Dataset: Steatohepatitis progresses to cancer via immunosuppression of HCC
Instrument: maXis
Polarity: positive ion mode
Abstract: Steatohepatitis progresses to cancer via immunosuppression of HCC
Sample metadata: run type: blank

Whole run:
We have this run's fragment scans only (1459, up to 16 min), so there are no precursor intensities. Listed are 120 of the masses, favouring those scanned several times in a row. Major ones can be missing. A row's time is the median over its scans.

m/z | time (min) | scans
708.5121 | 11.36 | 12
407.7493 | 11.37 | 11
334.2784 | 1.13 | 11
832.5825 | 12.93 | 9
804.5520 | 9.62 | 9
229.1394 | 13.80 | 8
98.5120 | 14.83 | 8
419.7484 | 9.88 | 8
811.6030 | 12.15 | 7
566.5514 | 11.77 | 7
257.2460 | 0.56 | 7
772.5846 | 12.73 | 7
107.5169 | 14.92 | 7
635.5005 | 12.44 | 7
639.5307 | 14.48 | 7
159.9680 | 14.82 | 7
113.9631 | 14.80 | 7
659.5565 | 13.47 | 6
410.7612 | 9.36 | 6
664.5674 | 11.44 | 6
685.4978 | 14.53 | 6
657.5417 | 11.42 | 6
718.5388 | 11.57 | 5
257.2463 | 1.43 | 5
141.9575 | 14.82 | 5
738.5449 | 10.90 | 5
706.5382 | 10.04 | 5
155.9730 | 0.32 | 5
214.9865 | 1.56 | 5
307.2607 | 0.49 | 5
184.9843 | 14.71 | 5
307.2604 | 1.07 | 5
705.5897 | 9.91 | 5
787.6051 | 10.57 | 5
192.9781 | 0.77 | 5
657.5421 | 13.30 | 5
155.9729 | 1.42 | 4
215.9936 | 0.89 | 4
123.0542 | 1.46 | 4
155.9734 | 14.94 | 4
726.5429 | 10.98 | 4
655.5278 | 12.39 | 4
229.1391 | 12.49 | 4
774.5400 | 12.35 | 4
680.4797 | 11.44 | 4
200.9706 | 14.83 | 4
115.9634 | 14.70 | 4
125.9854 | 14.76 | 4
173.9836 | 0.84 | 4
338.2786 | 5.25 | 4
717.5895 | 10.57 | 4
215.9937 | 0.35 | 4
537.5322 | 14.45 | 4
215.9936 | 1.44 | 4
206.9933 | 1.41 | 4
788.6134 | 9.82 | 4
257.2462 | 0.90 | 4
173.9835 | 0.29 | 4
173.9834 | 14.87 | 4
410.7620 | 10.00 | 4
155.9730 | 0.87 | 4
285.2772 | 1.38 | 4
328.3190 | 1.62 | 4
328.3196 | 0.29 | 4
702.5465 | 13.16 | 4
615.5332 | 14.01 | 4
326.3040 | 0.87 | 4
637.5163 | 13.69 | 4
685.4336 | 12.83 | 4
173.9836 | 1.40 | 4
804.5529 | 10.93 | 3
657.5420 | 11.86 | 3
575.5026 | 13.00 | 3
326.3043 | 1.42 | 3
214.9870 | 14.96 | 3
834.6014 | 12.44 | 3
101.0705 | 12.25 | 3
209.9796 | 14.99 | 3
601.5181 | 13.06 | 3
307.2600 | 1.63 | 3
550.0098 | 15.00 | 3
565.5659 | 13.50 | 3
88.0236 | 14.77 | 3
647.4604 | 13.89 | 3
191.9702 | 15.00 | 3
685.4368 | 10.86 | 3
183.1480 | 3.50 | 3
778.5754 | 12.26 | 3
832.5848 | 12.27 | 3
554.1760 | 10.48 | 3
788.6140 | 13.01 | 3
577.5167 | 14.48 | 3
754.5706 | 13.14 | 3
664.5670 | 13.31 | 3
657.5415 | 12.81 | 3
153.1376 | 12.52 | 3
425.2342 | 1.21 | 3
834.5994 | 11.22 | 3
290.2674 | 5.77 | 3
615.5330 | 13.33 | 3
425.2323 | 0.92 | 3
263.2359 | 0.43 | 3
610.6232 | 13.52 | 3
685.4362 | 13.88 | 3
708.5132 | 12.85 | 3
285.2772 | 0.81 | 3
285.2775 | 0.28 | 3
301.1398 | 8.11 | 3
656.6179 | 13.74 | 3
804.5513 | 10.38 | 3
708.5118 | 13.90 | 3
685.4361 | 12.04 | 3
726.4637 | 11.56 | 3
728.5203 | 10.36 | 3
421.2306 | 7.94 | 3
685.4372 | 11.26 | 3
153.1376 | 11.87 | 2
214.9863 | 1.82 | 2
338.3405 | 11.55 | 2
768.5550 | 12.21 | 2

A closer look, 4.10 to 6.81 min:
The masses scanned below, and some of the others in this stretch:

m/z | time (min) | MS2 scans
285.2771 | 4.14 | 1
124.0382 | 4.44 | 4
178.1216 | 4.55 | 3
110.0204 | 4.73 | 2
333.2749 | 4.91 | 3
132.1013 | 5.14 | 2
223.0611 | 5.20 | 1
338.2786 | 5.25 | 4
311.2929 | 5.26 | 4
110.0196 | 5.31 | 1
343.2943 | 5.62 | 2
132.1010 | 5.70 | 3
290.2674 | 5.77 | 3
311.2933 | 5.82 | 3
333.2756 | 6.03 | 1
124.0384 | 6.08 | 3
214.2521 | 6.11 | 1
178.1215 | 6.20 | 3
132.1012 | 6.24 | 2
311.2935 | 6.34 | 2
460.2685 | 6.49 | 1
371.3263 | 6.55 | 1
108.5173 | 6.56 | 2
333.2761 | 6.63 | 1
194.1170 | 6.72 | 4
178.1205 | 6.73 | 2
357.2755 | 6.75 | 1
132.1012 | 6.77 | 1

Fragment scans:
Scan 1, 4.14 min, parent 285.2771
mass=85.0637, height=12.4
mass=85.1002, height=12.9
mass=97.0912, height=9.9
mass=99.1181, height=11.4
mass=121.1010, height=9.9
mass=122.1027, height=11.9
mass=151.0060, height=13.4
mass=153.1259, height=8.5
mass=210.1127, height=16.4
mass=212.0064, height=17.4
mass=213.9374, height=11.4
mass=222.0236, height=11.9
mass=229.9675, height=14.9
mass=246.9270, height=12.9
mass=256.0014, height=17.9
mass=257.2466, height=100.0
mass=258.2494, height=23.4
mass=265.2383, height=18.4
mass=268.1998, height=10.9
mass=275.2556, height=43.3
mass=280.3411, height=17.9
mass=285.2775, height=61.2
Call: Best ion formula, uncertain: C18H37O2+. May be an in-source fragment. Some main peaks are unassigned, so the spectrum may be mixed.

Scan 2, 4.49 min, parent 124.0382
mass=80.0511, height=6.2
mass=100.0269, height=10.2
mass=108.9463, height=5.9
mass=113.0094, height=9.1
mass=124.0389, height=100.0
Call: The ion is C6H6NO2+. A better scan would help confirm this.

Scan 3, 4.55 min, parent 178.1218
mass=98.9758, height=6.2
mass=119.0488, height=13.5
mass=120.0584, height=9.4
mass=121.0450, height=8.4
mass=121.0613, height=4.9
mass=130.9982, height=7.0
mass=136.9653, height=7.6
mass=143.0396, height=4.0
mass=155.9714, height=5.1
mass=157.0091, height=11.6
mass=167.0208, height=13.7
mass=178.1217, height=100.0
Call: Best ion formula, uncertain: C11H16NO+. A better scan would help confirm this.

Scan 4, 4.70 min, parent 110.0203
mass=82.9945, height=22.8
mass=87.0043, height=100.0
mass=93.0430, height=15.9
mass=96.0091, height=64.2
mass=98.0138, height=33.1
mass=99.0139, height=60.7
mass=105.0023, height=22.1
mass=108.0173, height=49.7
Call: Reads as inorganic or metal-containing ion. A better scan would help confirm this.

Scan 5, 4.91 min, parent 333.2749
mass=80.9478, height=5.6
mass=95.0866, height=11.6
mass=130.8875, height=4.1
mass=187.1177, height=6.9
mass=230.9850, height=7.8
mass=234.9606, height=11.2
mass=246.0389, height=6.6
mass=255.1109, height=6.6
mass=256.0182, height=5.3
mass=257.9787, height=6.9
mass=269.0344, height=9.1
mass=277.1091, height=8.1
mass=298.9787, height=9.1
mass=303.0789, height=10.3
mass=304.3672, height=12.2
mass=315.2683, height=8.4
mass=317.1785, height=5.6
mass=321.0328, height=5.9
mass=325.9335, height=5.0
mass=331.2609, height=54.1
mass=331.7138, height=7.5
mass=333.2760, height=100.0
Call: The ion is C20H38NaO2+. Another ion of the same compound would help confirm this.

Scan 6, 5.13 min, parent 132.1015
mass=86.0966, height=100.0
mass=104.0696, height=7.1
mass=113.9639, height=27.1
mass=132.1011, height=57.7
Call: Ion C6H14NO2+, likely [M+H]+ of C6H13NO2; structure open. Likely class: Carboxylic acids and derivatives.
Annotated peaks:
  86.0966 C5H12N+ (CH2O2 lost)
  104.0696 C4H10NO2+ (C2H4 lost)
  132.1011 C6H14NO2+ precursor

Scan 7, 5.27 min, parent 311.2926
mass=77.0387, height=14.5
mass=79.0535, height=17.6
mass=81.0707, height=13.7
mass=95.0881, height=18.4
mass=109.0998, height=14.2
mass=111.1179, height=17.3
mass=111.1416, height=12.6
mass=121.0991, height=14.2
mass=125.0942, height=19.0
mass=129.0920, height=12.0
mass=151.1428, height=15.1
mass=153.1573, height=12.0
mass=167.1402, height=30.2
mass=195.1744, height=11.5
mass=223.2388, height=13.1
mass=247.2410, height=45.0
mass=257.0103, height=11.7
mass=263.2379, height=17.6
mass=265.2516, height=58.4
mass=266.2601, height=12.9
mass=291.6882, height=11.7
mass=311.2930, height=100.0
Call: The ion is C20H39O2+.
Annotated peaks:
  77.0387 C6H5+
  79.0535 C6H7+
  81.0707 C6H9+
  109.0998 C8H13+
  111.1179 C8H15+
  125.0942 C8H13O+ (C12H26O lost)
  129.0920 C7H13O2+ (C13H26 lost)
  195.1744 C13H23O+ (C7H16O lost)
  247.2410 C18H31+
  263.2379 C18H31O+
  265.2516 C18H33O+ (C2H6O lost)
  311.2930 C20H39O2+ precursor

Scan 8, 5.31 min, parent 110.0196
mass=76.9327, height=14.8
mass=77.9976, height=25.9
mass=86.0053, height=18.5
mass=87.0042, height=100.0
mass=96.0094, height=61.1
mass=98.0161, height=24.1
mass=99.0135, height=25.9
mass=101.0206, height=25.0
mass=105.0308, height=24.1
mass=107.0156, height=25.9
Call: Reads as inorganic or metal-containing ion.

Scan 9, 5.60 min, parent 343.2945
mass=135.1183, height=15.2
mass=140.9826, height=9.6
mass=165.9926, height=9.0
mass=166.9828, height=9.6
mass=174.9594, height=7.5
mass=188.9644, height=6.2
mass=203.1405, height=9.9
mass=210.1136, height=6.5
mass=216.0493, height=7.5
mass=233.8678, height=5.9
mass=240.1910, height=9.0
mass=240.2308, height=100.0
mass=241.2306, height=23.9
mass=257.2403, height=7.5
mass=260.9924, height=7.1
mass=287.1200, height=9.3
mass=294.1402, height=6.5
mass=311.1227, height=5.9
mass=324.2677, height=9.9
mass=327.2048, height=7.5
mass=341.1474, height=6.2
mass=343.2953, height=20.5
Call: Best ion formula, uncertain: C19H39N2O3+.
Annotated peaks:
  135.1183 C10H15+
  203.1405 C9H19N2O3+ (C10H20 lost)
  240.2308 C15H30NO+ (C4H9NO2 lost)
  343.2953 C19H39N2O3+ precursor

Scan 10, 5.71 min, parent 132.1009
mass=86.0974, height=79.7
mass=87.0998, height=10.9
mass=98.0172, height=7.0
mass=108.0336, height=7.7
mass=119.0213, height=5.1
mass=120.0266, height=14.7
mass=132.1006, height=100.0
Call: Ion C6H14NO2+, likely [M+H]+ of C6H13NO2; structure open. Likely class: Carboxylic acids and derivatives.
Candidates for C6H13NO2 [M+H]+, with the chance of each:
  0.50 Leucine, CC(C)CC(N)C(=O)O
  0.07 Isoleucine, CCC(C)C(N)C(=O)O
  0.43 other
Annotated peaks:
  86.0974 C5H12N+ (CH2O2 lost)
  132.1006 C6H14NO2+ precursor

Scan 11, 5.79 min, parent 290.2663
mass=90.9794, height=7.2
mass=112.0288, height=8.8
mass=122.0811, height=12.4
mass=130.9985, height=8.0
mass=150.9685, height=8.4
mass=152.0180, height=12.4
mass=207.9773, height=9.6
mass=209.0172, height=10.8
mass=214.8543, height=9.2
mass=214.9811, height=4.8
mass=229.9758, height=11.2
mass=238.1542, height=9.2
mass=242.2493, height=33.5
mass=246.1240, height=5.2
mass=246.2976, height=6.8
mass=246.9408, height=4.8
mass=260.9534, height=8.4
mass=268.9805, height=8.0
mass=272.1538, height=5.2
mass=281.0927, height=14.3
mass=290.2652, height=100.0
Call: Best ion formula, uncertain: C16H36NO3+. A better scan would help confirm this.

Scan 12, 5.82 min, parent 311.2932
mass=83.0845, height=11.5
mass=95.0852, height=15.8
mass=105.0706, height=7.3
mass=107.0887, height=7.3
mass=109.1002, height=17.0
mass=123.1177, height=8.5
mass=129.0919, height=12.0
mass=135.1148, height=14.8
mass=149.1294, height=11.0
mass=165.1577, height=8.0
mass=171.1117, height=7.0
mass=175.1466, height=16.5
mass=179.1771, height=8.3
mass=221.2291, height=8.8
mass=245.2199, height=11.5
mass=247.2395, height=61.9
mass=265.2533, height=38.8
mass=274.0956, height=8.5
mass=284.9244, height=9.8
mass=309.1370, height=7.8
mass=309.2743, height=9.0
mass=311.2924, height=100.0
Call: Ion C20H39O2+, likely [M+H]+ of C20H38O2; structure open.
Annotated peaks:
  83.0845 C6H11+
  95.0852 C7H11+
  105.0706 C8H9+
  109.1002 C8H13+
  123.1177 C9H15+ (C11H24O2 lost)
  129.0919 C7H13O2+ (C13H26 lost)
  247.2395 C18H31+
  265.2533 C18H33O+ (C2H6O lost)
  311.2924 C20H39O2+ precursor

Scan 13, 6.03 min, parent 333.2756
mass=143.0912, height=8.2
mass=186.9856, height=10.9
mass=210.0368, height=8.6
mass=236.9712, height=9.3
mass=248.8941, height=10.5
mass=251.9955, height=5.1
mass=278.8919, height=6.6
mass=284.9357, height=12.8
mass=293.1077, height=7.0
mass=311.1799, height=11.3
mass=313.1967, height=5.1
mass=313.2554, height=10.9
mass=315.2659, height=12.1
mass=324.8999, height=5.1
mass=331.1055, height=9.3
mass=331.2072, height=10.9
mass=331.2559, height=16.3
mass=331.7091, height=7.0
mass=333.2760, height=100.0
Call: Best ion formula, uncertain: C20H38NaO2+. Another ion of the same compound would help confirm this.

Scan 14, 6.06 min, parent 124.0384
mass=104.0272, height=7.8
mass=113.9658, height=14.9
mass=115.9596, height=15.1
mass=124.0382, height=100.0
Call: The ion is C6H6NO2+. A better scan would help confirm this.

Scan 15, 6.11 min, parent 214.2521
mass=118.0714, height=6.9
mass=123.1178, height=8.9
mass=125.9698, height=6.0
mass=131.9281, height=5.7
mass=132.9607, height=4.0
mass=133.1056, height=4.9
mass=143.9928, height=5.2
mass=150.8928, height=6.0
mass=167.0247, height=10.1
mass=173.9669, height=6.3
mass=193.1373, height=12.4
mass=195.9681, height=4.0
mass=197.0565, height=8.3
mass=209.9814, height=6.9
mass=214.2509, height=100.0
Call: Best ion formula, uncertain: C14H32N+. A better scan would help confirm this.

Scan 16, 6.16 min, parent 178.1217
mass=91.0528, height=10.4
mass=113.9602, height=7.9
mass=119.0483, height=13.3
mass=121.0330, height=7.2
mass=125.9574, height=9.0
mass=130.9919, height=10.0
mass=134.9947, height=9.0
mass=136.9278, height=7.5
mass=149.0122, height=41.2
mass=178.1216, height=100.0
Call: The ion is C11H16NO+. A better scan would help confirm this.

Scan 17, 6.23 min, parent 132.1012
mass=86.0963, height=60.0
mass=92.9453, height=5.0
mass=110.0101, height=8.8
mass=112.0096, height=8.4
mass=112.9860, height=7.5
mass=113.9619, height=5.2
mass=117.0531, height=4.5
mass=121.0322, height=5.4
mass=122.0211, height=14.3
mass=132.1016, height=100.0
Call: [M+H]+ of C6H13NO2; a weak lead is Leucine, CC(C)CC(N)C(=O)O or something close to it. Likely class: Carboxylic acids and derivatives. A better scan would help confirm this.
Annotated peaks:
  86.0963 C5H12N+ (CH2O2 lost)
  132.1016 C6H14NO2+ precursor

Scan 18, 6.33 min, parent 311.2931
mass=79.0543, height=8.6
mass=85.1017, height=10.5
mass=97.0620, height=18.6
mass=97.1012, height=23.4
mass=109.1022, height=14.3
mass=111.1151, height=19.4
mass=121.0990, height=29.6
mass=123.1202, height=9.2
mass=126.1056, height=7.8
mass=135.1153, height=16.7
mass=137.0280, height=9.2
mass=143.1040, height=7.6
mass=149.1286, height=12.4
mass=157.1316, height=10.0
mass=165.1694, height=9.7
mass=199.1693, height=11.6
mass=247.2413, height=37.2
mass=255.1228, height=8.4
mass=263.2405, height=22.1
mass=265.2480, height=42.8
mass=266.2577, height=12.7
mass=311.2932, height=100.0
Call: Best ion formula, uncertain: C20H39O2+.

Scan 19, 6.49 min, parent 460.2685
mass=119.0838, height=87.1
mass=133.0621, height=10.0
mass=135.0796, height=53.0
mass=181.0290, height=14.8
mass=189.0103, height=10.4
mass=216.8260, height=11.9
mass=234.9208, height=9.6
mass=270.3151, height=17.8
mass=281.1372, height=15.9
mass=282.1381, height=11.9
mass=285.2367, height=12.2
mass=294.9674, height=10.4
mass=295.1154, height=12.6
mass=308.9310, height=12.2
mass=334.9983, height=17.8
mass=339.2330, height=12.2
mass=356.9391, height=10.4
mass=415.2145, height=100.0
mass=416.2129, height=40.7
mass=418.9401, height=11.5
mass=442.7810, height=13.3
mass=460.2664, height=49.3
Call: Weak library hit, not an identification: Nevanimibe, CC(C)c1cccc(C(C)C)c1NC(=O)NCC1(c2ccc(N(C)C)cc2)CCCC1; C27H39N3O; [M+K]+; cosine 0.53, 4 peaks.

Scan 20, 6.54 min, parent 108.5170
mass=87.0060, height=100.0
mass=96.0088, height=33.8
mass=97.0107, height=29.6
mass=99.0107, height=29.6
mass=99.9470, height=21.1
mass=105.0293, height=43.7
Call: Unassigned.

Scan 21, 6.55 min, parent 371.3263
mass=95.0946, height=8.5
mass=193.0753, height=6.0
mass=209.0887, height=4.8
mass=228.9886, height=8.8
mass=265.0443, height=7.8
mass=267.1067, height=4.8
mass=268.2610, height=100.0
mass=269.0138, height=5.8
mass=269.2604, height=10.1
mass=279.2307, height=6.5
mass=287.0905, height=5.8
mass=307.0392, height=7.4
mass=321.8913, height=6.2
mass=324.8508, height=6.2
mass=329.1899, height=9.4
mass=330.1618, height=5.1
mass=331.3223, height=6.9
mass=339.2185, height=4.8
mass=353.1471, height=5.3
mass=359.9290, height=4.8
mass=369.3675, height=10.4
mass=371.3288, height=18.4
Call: Best ion formula, uncertain: C21H43N2O3+.
Annotated peaks:
  268.2610 C17H34NO+ (C4H9NO2 lost)
  269.2604 C16H33N2O+ (C5H10O2 lost)
  279.2307 C18H31O2+
  331.3223 C20H43O3+ (CN2 lost)
  371.3288 C21H43N2O3+ precursor

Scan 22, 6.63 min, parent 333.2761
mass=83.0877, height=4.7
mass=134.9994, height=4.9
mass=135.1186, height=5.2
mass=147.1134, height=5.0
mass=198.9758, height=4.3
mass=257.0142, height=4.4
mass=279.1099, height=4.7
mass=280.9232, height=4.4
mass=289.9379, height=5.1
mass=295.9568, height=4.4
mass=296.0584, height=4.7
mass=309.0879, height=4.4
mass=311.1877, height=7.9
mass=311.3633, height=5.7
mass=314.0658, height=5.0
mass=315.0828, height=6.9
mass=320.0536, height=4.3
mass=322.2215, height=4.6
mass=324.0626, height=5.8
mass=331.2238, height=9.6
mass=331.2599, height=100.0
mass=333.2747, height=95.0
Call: Best ion formula, uncertain: C20H38NaO2+. Another ion of the same compound would help confirm this.

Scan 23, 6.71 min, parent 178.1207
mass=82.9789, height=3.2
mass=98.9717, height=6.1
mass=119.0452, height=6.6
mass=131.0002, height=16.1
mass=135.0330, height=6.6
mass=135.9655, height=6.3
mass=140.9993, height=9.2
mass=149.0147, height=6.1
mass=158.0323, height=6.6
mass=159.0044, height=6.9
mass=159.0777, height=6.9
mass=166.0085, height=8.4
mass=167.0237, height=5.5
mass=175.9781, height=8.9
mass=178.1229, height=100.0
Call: Best ion formula, uncertain: C11H16NO+. A better scan would help confirm this.

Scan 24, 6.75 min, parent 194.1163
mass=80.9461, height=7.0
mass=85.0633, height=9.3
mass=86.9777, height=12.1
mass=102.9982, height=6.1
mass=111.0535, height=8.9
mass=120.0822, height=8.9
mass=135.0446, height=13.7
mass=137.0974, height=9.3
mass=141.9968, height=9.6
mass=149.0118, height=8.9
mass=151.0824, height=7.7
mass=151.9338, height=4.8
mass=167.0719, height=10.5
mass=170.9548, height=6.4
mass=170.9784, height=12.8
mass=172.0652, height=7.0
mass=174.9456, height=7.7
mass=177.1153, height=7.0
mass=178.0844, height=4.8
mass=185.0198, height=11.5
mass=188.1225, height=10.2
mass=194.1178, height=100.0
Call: Best ion formula, uncertain: C11H16NO2+. A better scan would help confirm this.

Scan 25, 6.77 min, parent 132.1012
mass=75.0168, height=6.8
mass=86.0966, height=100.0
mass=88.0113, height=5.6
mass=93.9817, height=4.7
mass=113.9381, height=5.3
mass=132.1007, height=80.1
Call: Ion C6H14NO2+, likely [M+H]+ of C6H13NO2; structure open. Likely class: Carboxylic acids and derivatives.
Annotated peaks:
  86.0966 C5H12N+ (CH2O2 lost)
  132.1007 C6H14NO2+ precursor

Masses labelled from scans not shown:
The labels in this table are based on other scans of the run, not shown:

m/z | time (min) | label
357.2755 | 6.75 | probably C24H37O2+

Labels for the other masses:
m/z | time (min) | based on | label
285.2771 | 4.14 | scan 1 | tentatively C18H37O2+ (the spectrum may be mixed)
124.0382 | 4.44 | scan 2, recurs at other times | probably C6H6NO2+ (perhaps background, or a peak's tail)
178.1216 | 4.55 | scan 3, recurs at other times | tentatively C11H16NO+ (perhaps background, or a peak's tail)
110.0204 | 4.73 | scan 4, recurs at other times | probably an inorganic or metal-containing ion (perhaps background, or a peak's tail)
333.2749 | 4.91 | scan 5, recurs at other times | probably C20H38NaO2+ (perhaps background, or a peak's tail)
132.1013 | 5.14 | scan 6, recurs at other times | probably C6H13NO2 [M+H]+ (perhaps background, or a peak's tail)
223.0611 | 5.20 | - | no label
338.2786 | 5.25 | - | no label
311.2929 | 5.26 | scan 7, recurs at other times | C20H39O2+ (perhaps background, or a peak's tail)
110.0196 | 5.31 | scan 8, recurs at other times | probably an inorganic or metal-containing ion (perhaps background, or a peak's tail)
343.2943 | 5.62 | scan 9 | tentatively C19H39N2O3+
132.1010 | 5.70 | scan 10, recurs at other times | probably C6H13NO2 [M+H]+ (perhaps background, or a peak's tail)
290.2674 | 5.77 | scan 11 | tentatively C16H36NO3+
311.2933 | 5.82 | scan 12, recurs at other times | probably C20H38O2 [M+H]+ (perhaps background, or a peak's tail)
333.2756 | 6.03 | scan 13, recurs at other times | tentatively C20H38NaO2+ (perhaps background, or a peak's tail)
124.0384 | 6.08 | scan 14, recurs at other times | probably C6H6NO2+ (perhaps background, or a peak's tail)
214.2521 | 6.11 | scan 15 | tentatively C14H32N+
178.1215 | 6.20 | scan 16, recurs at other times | probably C11H16NO+ (perhaps background, or a peak's tail)
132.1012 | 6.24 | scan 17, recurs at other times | tentatively Leucine or an isomer, C6H13NO2 [M+H]+ (perhaps background, or a peak's tail)
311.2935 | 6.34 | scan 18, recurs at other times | tentatively C20H39O2+ (perhaps background, or a peak's tail)
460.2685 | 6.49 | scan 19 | no label
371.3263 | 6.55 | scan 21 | tentatively C21H43N2O3+
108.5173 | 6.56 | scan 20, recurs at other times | no label (perhaps background, or a peak's tail)
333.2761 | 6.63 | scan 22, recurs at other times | tentatively C20H38NaO2+ (perhaps background, or a peak's tail)
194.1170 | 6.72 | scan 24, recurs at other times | tentatively C11H16NO2+ (perhaps background, or a peak's tail)
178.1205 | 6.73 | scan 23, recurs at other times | tentatively C11H16NO+ (perhaps background, or a peak's tail)
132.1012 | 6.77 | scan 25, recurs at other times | probably C6H13NO2 [M+H]+ (perhaps background, or a peak's tail)